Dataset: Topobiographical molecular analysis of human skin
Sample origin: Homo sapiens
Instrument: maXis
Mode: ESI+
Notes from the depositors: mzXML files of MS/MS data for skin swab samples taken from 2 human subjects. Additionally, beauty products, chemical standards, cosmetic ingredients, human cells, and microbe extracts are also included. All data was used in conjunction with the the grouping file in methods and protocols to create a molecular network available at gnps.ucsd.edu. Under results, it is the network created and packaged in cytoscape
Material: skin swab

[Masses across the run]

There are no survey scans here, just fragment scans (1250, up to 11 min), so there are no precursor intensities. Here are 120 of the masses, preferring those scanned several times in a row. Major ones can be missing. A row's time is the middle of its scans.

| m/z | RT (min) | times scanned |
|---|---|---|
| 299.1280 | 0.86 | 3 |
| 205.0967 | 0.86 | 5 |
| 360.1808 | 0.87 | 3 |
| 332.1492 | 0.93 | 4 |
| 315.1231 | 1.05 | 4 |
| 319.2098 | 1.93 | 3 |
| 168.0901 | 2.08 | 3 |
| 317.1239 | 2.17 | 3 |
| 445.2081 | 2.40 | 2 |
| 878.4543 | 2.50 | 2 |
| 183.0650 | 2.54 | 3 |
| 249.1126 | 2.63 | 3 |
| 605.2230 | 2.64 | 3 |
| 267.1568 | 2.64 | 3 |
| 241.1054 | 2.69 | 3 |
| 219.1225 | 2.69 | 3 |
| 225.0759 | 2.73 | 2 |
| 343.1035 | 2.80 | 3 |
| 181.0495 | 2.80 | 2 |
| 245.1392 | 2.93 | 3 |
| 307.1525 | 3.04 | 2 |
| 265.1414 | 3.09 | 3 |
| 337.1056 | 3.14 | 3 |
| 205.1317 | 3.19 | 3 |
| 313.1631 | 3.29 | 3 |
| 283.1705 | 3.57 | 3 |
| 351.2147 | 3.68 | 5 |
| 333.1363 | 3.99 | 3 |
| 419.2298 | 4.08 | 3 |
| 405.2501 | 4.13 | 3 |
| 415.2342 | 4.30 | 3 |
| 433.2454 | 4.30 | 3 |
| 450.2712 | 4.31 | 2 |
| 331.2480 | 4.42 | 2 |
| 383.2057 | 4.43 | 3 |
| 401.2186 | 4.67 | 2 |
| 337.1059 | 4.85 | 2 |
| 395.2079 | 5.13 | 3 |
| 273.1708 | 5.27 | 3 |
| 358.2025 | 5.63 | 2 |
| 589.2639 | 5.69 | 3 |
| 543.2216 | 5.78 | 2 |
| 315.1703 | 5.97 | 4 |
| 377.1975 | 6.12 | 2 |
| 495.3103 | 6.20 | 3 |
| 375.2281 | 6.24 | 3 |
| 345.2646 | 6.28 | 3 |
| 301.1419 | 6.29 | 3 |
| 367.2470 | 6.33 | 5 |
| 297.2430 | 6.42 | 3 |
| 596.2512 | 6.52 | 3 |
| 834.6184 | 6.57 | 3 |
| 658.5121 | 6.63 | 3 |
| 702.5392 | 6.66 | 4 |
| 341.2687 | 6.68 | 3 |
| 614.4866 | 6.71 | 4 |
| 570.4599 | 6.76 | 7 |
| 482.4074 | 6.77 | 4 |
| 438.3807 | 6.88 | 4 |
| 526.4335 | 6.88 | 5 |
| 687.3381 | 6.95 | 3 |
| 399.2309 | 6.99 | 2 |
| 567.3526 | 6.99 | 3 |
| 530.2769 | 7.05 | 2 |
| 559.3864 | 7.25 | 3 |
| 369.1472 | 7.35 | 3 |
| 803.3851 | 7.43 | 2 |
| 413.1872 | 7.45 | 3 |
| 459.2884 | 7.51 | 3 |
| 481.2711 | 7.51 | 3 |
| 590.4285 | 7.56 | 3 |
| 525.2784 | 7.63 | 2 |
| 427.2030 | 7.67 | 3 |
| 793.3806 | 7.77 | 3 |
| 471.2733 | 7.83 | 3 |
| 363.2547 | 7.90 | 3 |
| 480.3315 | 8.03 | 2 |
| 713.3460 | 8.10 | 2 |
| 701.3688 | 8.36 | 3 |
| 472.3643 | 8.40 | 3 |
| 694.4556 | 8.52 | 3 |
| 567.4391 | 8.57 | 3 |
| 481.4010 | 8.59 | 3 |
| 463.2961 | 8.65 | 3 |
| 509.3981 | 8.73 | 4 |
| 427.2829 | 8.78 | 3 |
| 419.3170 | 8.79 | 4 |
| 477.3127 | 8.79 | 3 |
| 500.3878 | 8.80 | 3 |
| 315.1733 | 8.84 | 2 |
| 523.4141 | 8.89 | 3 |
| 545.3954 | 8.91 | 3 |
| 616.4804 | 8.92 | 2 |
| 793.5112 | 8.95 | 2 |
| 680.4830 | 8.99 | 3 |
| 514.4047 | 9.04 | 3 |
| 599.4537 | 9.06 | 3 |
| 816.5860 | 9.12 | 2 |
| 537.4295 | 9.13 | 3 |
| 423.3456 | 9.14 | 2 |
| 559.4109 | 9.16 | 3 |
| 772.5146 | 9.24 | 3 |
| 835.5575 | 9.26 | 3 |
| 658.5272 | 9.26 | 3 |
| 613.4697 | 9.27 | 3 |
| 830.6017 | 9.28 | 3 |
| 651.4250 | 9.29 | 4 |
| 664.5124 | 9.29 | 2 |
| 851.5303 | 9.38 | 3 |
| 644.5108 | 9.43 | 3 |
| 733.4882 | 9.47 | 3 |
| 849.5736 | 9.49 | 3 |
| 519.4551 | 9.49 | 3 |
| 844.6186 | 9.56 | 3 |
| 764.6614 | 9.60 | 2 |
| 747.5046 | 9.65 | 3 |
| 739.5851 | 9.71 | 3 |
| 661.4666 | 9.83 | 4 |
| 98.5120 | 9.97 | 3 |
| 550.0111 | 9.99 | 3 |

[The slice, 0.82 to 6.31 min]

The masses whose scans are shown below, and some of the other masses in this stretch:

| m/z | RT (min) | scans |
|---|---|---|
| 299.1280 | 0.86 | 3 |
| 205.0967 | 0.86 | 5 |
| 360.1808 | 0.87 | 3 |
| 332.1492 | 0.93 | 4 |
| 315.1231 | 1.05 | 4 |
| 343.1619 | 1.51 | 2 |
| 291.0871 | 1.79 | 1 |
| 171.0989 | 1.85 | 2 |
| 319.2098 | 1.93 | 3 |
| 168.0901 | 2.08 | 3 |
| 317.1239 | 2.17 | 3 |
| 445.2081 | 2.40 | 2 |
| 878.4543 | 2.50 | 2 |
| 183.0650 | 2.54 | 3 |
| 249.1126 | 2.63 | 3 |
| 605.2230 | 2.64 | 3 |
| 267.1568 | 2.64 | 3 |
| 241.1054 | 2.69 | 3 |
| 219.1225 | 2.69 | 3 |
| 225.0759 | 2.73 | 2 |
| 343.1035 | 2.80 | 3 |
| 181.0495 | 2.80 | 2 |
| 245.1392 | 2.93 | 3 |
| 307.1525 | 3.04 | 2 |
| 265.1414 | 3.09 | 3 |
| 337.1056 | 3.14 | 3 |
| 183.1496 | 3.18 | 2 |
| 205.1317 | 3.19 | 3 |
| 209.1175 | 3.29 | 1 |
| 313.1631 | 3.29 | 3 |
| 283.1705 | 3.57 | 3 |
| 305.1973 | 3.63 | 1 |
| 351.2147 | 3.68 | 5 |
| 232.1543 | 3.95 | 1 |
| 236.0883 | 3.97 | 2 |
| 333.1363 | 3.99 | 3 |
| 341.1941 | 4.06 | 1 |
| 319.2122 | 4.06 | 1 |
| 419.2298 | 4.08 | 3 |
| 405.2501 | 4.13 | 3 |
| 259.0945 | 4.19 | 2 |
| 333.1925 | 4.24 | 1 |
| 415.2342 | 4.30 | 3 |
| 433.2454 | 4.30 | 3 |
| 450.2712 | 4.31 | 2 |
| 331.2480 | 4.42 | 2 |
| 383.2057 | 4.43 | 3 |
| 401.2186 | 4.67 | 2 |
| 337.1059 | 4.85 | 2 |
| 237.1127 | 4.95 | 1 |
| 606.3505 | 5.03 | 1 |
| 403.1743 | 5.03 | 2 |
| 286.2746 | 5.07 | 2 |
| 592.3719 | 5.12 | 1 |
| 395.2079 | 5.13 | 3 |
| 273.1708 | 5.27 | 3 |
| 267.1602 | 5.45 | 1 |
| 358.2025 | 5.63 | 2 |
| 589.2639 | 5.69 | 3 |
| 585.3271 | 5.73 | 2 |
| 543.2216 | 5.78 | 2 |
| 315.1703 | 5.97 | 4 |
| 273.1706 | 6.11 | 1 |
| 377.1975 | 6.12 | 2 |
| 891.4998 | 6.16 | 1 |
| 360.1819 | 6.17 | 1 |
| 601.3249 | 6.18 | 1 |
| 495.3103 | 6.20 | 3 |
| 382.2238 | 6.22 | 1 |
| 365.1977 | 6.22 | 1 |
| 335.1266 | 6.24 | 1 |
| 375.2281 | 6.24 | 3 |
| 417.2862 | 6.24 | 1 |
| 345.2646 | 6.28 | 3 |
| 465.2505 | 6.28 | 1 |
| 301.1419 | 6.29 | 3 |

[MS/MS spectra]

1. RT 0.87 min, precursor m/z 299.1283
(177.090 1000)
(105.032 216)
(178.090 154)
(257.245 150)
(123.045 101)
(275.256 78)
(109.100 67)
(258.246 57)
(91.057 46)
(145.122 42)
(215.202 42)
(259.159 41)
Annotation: C18H19O4+; most likely C18H18O4 as [M+H]+. No structure assigned. Class: Benzene and substituted derivatives.
Ranked candidates for C18H18O4 [M+H]+:
  4-benzoyloxybutyl benzoate, O=C(OCCCCOC(=O)c1ccccc1)c1ccccc1: 0.17
  3-benzoyloxybutyl benzoate, CC(CCOC(=O)c1ccccc1)OC(=O)c1ccccc1: 0.09
  3-benzoyloxybutan-2-yl benzoate, CC(OC(=O)c1ccccc1)C(C)OC(=O)c1ccccc1: 0.05
  2-benzoyloxybutyl benzoate, CCC(COC(=O)c1ccccc1)OC(=O)c1ccccc1: 0.05
  not listed: 0.64
Fragment ions:
  123.045: C7H7O2+
  109.100: C8H13+
  105.032: C7H5O+

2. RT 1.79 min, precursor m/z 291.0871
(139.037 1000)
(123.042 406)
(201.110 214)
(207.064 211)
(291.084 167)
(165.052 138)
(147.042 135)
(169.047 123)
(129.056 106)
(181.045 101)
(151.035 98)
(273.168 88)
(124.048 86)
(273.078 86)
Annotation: The ion is C15H15O6+.
Ranked candidates for C15H14O6 [M+H]+:
  epicatechin, Oc1cc(O)c2c(c1)OC(c1ccc(O)c(O)c1)C(O)C2: 0.29
  2-(2,3-dihydroxyphenyl)-3,4-dihydro-2H-chromene-3,5,7-triol, Oc1cc(O)c2c(c1)OC(c1cccc(O)c1O)C(O)C2: 0.06
  not listed: 0.65
Fragment ions:
  291.084: precursor
  207.064: C11H11O4+
  169.047: C8H9O4+
  165.052: C9H9O3+
  147.042: C9H7O2+
  139.037: C7H7O3+
  123.042: C7H7O2+

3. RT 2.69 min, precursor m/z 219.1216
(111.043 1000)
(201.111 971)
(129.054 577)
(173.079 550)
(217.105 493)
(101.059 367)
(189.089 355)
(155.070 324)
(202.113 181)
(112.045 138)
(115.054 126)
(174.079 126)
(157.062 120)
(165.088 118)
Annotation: C10H19O5+; most likely C10H18O5 as [M+H]+. No structure assigned.
Ranked candidates for C10H18O5 [M+H]+:
  6-(2-hydroxybutoxy)-6-oxohexanoic acid, CCC(O)COC(=O)CCCCC(=O)O: 0.19
  6-(3-hydroxybutoxy)-6-oxohexanoic acid, CC(O)CCOC(=O)CCCCC(=O)O: 0.13
  AA-BD linear, O=C(O)CCCCC(=O)OCCCCO: 0.06
  6-(3-hydroxybutan-2-yloxy)-6-oxohexanoic acid, CC(O)C(C)OC(=O)CCCCC(=O)O: 0.04
  not listed: 0.58
Fragment ions:
  201.111: C10H17O4+
  173.079: C8H13O4+
  155.070: C8H11O3+
  129.054: C6H9O3+
  115.054: C9H7+
  111.043: C6H7O2+
  101.059: C5H9O2+

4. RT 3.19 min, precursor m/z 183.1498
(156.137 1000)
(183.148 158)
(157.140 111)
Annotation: C10H19N2O+; most likely C10H18N2O as [M+H]+. No structure assigned.
Ranked candidates for C10H18N2O [M+H]+:
  2-methyl-2-(oxolan-2-ylmethylamino)butanenitrile, CCC(C)(C#N)NCC1CCCO1: 0.04
  2-(oxolan-2-ylmethylamino)pentanenitrile, CCCC(C#N)NCC1CCCO1: 0.03
  CN(CC1CCCO1)C(C)(C)C#N: 0.03
  not listed: 0.90
Fragment ions:
  183.148: precursor
  156.137: C9H18NO+

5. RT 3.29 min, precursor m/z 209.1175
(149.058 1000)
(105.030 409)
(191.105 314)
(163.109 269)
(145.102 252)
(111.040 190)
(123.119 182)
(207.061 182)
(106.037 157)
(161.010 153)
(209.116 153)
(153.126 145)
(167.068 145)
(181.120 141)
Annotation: The ion is C12H17O3+.
Fragment ions:
  209.116: precursor
  191.105: C12H15O2+
  181.120: C11H17O2+
  167.068: C9H11O3+
  163.109: C11H15O+
  153.126: C10H17O+
  149.058: C9H9O2+
  145.102: C11H13+

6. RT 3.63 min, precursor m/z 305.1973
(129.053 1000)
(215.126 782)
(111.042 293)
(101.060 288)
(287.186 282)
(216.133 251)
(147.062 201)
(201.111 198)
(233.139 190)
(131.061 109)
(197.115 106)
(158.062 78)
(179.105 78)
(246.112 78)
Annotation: C15H29O6+; most likely C15H28O6 as [M+H]+. No structure assigned.
Ranked candidates for C15H28O6 [M+H]+:
  CC(C)(CO)COC(=O)CCCCC(=O)OCCCCO (in silico): 0.09
  O=C(CCCCC(=O)OCCCCCO)OCCCCO (in silico): 0.06
  not listed: 0.85
Fragment ions:
  287.186: C15H27O5+
  233.139: C11H21O5+
  215.126: C11H19O4+
  201.111: C10H17O4+
  129.053: C6H9O3+
  111.042: C6H7O2+
  101.060: C5H9O2+

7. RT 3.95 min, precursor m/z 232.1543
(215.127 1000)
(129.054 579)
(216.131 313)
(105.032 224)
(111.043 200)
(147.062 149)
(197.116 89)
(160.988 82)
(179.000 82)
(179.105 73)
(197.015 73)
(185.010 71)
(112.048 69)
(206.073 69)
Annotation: The ion is C11H22NO4+.
Fragment ions:
  215.127: C11H19O4+
  197.116: C11H17O3+
  179.105: C11H15O2+
  129.054: C6H9O3+
  111.043: C6H7O2+
  105.032: C7H5O+

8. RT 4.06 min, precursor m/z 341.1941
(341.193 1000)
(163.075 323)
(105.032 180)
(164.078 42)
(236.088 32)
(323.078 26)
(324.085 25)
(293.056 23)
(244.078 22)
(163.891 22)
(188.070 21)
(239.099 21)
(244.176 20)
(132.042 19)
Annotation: C16H30NaO6+; most likely C16H30O6 as [M+Na]+. No structure assigned. Another ion of the same compound would help confirm this.
Fragment ions:
  341.193: precursor
  163.075: C10H11O2+

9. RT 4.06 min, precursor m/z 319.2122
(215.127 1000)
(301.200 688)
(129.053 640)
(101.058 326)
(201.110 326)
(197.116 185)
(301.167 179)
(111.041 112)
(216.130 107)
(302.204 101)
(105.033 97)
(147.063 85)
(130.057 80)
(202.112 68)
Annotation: Comes out with scan 8, and together they fit one molecule, C16H30O6, as [M+Na]+ there and [M+H]+ here. The ion is then C16H31O6+.
Ranked candidates for C16H30O6 [M+H]+:
  bis(3-hydroxy-2,2-dimethylpropyl) hexanedioate, CC(C)(CO)COC(=O)CCCCC(=O)OCC(C)(C)CO: 0.21
  bis(5-hydroxypentyl) hexanedioate, O=C(CCCCC(=O)OCCCCCO)OCCCCCO: 0.05
  not listed: 0.74
Fragment ions:
  301.200: C16H29O5+
  215.127: C11H19O4+
  201.110: C10H17O4+
  147.063: C6H11O4+
  129.053: C6H9O3+
  105.033: C7H5O+
  101.058: C5H9O2+

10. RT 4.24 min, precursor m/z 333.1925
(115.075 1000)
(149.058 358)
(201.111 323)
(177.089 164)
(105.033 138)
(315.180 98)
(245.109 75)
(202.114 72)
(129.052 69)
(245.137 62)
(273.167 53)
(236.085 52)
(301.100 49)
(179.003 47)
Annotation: C16H29O7+; most likely C16H28O7 as [M+H]+. No structure assigned.
Fragment ions:
  315.180: C16H27O6+
  273.167: C14H25O5+
  245.137: C12H21O5+
  201.111: C10H17O4+
  149.058: C9H9O2+
  115.075: C6H11O2+
  105.033: C7H5O+

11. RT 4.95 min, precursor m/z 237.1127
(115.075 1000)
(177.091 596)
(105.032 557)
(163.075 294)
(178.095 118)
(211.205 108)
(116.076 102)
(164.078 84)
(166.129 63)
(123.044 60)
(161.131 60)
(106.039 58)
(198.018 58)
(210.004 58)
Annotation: C13H17O4+; most likely C13H16O4 as [M+H]+. No structure assigned. Class: Benzene and substituted derivatives.
Fragment ions:
  163.075: C10H11O2+
  123.044: C7H7O2+
  115.075: C6H11O2+
  105.032: C7H5O+

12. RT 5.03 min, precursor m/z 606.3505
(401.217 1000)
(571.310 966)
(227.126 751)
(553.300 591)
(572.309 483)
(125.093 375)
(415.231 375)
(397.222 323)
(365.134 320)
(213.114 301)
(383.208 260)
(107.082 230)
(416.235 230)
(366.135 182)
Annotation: The ion is C29H52NO12+. Class: Glycerolipids.
Fragment ions:
  572.309: C28H46NO11+
  571.310: C29H47O11+
  553.300: C29H45O10+
  415.231: C21H35O8+
  401.217: C20H33O8+
  397.222: C21H33O7+
  383.208: C20H31O7+
  366.135: C14H24NO10+
  227.126: C12H19O4+

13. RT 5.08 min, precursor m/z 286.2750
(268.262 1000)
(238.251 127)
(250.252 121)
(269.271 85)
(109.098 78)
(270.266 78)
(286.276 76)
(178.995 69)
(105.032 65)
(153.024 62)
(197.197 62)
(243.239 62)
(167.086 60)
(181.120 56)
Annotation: The ion is C17H36NO2+.
Fragment ions:
  286.276: precursor
  268.262: C17H34NO+
  250.252: C17H32N+
  238.251: C16H32N+

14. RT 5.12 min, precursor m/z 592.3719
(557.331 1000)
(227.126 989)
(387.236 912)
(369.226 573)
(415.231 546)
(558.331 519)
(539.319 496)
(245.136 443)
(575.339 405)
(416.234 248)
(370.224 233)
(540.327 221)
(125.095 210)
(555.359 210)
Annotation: The ion is C29H54NO11+.
Fragment ions:
  575.339: C29H51O11+
  557.331: C29H49O10+
  539.319: C29H47O9+
  415.231: C21H35O8+
  387.236: C20H35O7+
  370.224: C19H32NO6+
  369.226: C20H33O6+
  245.136: C12H21O5+
  227.126: C12H19O4+
  125.095: C8H13O+

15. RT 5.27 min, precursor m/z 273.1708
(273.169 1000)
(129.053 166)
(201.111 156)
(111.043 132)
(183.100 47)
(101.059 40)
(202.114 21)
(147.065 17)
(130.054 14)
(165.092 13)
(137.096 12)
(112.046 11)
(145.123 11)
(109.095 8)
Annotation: The ion is C14H25O5+.
Fragment ions:
  273.169: precursor
  201.111: C10H17O4+
  183.100: C10H15O3+
  147.065: C6H11O4+
  145.123: C8H17O2+
  137.096: C9H13O+
  129.053: C6H9O3+
  111.043: C6H7O2+
  101.059: C5H9O2+

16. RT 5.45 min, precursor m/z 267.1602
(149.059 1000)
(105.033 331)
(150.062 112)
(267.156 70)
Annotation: Likely 2-(2-butoxyethoxy)ethyl benzoate, CCCCOCCOCCOC(=O)c1ccccc1 (C15H22O4, [M+H]+). Class: Benzene and substituted derivatives.
Ranked candidates for C15H22O4 [M+H]+:
  2-(2-butoxyethoxy)ethyl benzoate, CCCCOCCOCCOC(=O)c1ccccc1: 0.72
  not listed: 0.28
Fragment ions:
  267.156: precursor
  149.059: C9H9O2+ (piece *CCOC(=O)c1ccccc1)
  105.033: C7H5O+ benzoyl

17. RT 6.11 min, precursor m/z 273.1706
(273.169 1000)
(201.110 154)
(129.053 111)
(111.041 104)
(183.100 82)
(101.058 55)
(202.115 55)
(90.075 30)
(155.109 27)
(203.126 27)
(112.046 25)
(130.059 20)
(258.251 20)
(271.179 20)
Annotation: The ion is C14H25O5+.
Fragment ions:
  273.169: precursor
  203.126: C10H19O4+
  201.110: C10H17O4+
  183.100: C10H15O3+
  129.053: C6H9O3+
  101.058: C5H9O2+

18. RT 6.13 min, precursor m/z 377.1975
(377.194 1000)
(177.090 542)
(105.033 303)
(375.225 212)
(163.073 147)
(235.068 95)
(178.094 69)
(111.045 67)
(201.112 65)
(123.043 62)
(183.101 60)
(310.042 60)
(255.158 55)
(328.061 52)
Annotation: C16H34NaO6S+; most likely C16H34O6S as [M+Na]+. No structure assigned. This scan alone may not settle the call.
Ranked candidates for C16H34O6S [M+Na]+:
  2-(2-dodecoxyethoxy)ethyl hydrogen sulfate, CCCCCCCCCCCCOCCOCCOS(=O)(=O)O: 0.33
  not listed: 0.67
Fragment ions:
  377.194: precursor
  201.112: C10H17O4+
  183.101: C10H15O3+
  123.043: C7H7O2+
  111.045: C6H7O2+
  105.033: C7H5O+

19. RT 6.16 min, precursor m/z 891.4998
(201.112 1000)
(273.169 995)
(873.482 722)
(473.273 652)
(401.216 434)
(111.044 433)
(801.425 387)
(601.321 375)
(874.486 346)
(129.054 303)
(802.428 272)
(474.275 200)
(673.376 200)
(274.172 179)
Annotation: Ion formula probably C44H75O18+.
Fragment ions:
  873.482: C44H73O17+
  801.425: C40H65O16+
  673.376: C34H57O13+
  601.321: C30H49O12+
  473.273: C24H41O9+
  401.216: C20H33O8+
  273.169: C14H25O5+
  201.112: C10H17O4+
  129.054: C6H9O3+
  111.044: C6H7O2+

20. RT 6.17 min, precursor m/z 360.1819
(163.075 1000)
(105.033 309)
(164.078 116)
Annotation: Likely Di(propylene glycol) dibenzoate, CC(COCC(C)OC(=O)c1ccccc1)OC(=O)c1ccccc1 or a close isomer (C20H22O5, [M+NH4]+).
Ranked candidates for C20H22O5 [M+NH4]+:
  Di(propylene glycol) dibenzoate, CC(COCC(C)OC(=O)c1ccccc1)OC(=O)c1ccccc1: 0.31
  2-(2-benzoyloxypropoxy)propyl benzoate, CC(COC(=O)c1ccccc1)OCC(C)OC(=O)c1ccccc1: 0.14
  2-(1-benzoyloxypropan-2-yloxy)propyl benzoate, CC(COC(=O)c1ccccc1)OC(C)COC(=O)c1ccccc1: 0.06
  3-(3-benzoyloxypropoxy)propyl benzoate, O=C(OCCCOCCCOC(=O)c1ccccc1)c1ccccc1: 0.04
  not listed: 0.45
Fragment ions:
  163.075: C10H11O2+
  105.033: C7H5O+

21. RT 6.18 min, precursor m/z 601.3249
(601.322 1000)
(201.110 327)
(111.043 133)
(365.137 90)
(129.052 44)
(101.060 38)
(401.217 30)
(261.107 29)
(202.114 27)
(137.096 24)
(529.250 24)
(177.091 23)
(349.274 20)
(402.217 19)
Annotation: Tentatively (AA-BD)3 cyclic, O=C1CCCCC(=O)OCCCCOC(=O)CCCCC(=O)OCCCCOC(=O)CCCCC(=O)OCCCCO1 (C30H48O12, [M+H]+).
Ranked candidates for C30H48O12 [M+H]+:
  (AA-BD)3 cyclic, O=C1CCCCC(=O)OCCCCOC(=O)CCCCC(=O)OCCCCOC(=O)CCCCC(=O)OCCCCO1: 0.62
  not listed: 0.38
Fragment ions:
  601.322: precursor
  401.217: C20H33O8+
  349.274: C22H37O3+
  201.110: C10H17O4+
  137.096: C9H13O+
  111.043: C6H7O2+
  101.060: C5H9O2+

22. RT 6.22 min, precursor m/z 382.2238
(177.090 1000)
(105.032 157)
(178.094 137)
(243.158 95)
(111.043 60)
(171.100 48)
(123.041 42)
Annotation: C20H32NO6+; most likely C20H28O6 as [M+NH4]+. No structure assigned. Class: Benzene and substituted derivatives.
Fragment ions:
  243.158: C13H23O4+
  171.100: C9H15O3+
  123.041: C7H7O2+
  111.043: C6H7O2+
  105.032: C7H5O+

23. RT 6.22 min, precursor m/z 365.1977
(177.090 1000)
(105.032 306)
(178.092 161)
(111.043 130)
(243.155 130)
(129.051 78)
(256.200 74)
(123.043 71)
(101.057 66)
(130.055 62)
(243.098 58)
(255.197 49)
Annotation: Comes out with scan 22, and together they fit one molecule, C20H28O6, as [M+NH4]+ there and [M+H]+ here. The ion is then C20H29O6+.
Fragment ions:
  243.155: C13H23O4+
  123.043: C7H7O2+
  111.043: C6H7O2+
  105.032: C7H5O+

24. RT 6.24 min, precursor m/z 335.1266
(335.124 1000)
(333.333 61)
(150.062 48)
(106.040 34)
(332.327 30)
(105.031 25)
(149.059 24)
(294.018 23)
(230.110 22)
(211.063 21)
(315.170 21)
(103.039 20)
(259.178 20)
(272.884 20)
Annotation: Ion formula probably C19H20NaO4+. Another ion of the same compound would help confirm this.

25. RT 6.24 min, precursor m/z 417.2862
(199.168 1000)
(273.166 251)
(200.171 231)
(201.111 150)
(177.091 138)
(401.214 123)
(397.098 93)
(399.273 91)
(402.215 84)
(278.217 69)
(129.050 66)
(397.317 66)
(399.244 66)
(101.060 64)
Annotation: Ion formula probably C22H41O7+. This scan alone may not settle the call.
Fragment ions:
  399.273: C22H39O6+
  273.166: C14H25O5+
  201.111: C10H17O4+
  199.168: C12H23O2+
  101.060: C5H9O2+

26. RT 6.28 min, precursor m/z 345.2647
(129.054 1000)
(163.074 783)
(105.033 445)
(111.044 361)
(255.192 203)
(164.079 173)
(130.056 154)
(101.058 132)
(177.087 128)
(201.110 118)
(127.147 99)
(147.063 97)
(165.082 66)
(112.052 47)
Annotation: C19H37O5+; most likely C19H36O5 as [M+H]+. No structure assigned.
Fragment ions:
  255.192: C15H27O3+
  201.110: C10H17O4+
  163.074: C10H11O2+
  147.063: C6H11O4+
  129.054: C6H9O3+
  127.147: C9H19+
  111.044: C6H7O2+
  105.033: C7H5O+
  101.058: C5H9O2+

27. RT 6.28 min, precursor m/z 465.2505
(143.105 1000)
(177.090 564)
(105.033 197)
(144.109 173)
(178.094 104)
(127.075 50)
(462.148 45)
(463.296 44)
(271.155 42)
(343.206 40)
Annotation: Ion formula probably C20H42NaO8S+. This scan alone may not settle the call.
Ranked candidates for C20H42O8S [M+Na]+:
  CCCCCCCCCCCCOCCOCCOCCOCCOS(=O)(=O)O: 0.34
  not listed: 0.66
Fragment ions:
  143.105: C8H15O2+
  127.075: C7H11O2+
  105.033: C7H5O+

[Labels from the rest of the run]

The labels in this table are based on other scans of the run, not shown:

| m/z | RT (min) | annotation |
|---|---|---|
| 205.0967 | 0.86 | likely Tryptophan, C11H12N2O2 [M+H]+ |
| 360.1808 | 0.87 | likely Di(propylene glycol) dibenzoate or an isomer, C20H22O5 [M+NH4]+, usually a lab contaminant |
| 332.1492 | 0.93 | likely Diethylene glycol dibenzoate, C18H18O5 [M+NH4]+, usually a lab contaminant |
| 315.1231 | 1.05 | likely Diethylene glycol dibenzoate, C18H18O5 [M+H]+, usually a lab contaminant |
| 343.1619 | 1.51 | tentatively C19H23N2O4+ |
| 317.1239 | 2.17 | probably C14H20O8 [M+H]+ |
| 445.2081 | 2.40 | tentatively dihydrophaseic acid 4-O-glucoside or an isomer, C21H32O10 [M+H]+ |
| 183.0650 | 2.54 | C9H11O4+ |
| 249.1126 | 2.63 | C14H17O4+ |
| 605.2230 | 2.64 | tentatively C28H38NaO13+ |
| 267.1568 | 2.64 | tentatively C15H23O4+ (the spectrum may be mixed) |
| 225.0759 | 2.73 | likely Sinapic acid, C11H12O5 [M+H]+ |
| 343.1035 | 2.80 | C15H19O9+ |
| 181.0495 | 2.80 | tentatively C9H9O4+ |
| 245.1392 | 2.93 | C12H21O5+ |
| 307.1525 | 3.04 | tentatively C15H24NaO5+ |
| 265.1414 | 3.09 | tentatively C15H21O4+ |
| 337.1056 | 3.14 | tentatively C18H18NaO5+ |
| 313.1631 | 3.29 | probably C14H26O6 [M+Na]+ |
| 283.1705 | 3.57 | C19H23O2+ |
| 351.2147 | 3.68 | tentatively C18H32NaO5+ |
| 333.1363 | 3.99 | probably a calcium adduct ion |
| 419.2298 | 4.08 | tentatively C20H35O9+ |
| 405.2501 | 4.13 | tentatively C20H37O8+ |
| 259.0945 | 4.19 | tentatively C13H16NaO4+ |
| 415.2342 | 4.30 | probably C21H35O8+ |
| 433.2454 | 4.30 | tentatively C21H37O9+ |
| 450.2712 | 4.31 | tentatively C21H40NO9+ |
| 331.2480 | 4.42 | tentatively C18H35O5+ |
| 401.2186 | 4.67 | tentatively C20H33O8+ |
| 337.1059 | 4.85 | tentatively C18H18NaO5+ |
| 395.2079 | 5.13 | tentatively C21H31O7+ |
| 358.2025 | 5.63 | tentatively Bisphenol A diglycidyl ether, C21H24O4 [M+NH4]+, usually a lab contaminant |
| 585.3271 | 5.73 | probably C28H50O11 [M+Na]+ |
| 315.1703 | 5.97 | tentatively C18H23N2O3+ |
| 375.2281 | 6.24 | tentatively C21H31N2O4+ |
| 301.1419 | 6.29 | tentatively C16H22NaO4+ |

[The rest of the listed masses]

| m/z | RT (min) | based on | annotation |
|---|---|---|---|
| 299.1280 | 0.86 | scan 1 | probably C18H18O4 [M+H]+ |
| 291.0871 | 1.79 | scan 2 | C15H15O6+ |
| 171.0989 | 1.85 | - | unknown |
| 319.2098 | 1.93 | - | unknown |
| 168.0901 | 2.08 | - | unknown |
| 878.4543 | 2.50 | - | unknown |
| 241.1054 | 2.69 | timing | probably [M+Na]+ of the molecule that gives 219.1225 (C10H18O5) |
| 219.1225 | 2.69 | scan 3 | probably C10H18O5 [M+H]+ |
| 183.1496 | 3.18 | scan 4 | probably C10H18N2O [M+H]+ |
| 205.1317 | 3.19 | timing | probably [M+Na]+ of the molecule that gives 183.1496 (C10H18N2O) |
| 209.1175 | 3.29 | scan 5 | C12H17O3+ |
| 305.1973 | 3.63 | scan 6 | probably C15H28O6 [M+H]+ |
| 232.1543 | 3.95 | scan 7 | C11H22NO4+ |
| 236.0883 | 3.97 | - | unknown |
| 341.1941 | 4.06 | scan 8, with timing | probably [M+Na]+ of the molecule that gives 319.2122 (C16H30O6) |
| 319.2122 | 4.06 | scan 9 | probably C16H30O6 [M+H]+ |
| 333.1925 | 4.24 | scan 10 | probably C16H28O7 [M+H]+ |
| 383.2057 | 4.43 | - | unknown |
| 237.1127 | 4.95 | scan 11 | probably C13H16O4 [M+H]+ |
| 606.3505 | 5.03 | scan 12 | C29H52NO12+ |
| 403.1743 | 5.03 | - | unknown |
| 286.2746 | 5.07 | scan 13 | C17H36NO2+ |
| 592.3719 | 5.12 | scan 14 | C29H54NO11+ |
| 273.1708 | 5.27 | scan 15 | C14H25O5+ |
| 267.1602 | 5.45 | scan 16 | likely 2-(2-butoxyethoxy)ethyl benzoate, C15H22O4 [M+H]+, usually a lab contaminant |
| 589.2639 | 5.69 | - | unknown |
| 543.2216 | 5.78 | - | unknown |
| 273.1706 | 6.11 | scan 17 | C14H25O5+ |
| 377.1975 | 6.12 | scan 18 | probably C16H34O6S [M+Na]+ |
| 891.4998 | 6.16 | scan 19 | tentatively C44H75O18+ |
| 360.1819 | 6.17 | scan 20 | likely Di(propylene glycol) dibenzoate or an isomer, C20H22O5 [M+NH4]+, usually a lab contaminant |
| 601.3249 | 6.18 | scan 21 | tentatively (AA-BD)3 cyclic, C30H48O12 [M+H]+, usually a lab contaminant |
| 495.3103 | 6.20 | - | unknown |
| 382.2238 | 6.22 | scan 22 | probably C20H28O6 [M+NH4]+ |
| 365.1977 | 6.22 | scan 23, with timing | probably [M+H]+ of the molecule that gives 382.2238 (C20H28O6) |
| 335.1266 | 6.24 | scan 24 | tentatively C19H20NaO4+ |
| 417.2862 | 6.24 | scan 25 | tentatively C22H41O7+ |
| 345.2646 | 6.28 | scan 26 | probably C19H36O5 [M+H]+ |
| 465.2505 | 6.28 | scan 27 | tentatively C20H42NaO8S+ |

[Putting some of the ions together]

- At 2.69 min, 2 masses probably come from one molecule, C10H18O5: 219.1225 [M+H]+ and 241.1054 [M+Na]+.
- At 3.18 min, 2 masses probably come from one molecule, C10H18N2O: 183.1496 [M+H]+ and 205.1317 [M+Na]+.
- At 4.06 min, 2 masses probably come from one molecule, C16H30O6: 319.2122 [M+H]+ and 341.1941 [M+Na]+.
- At 6.22 min, 2 masses probably come from one molecule, C20H28O6: 382.2238 [M+NH4]+ and 365.1977 [M+H]+.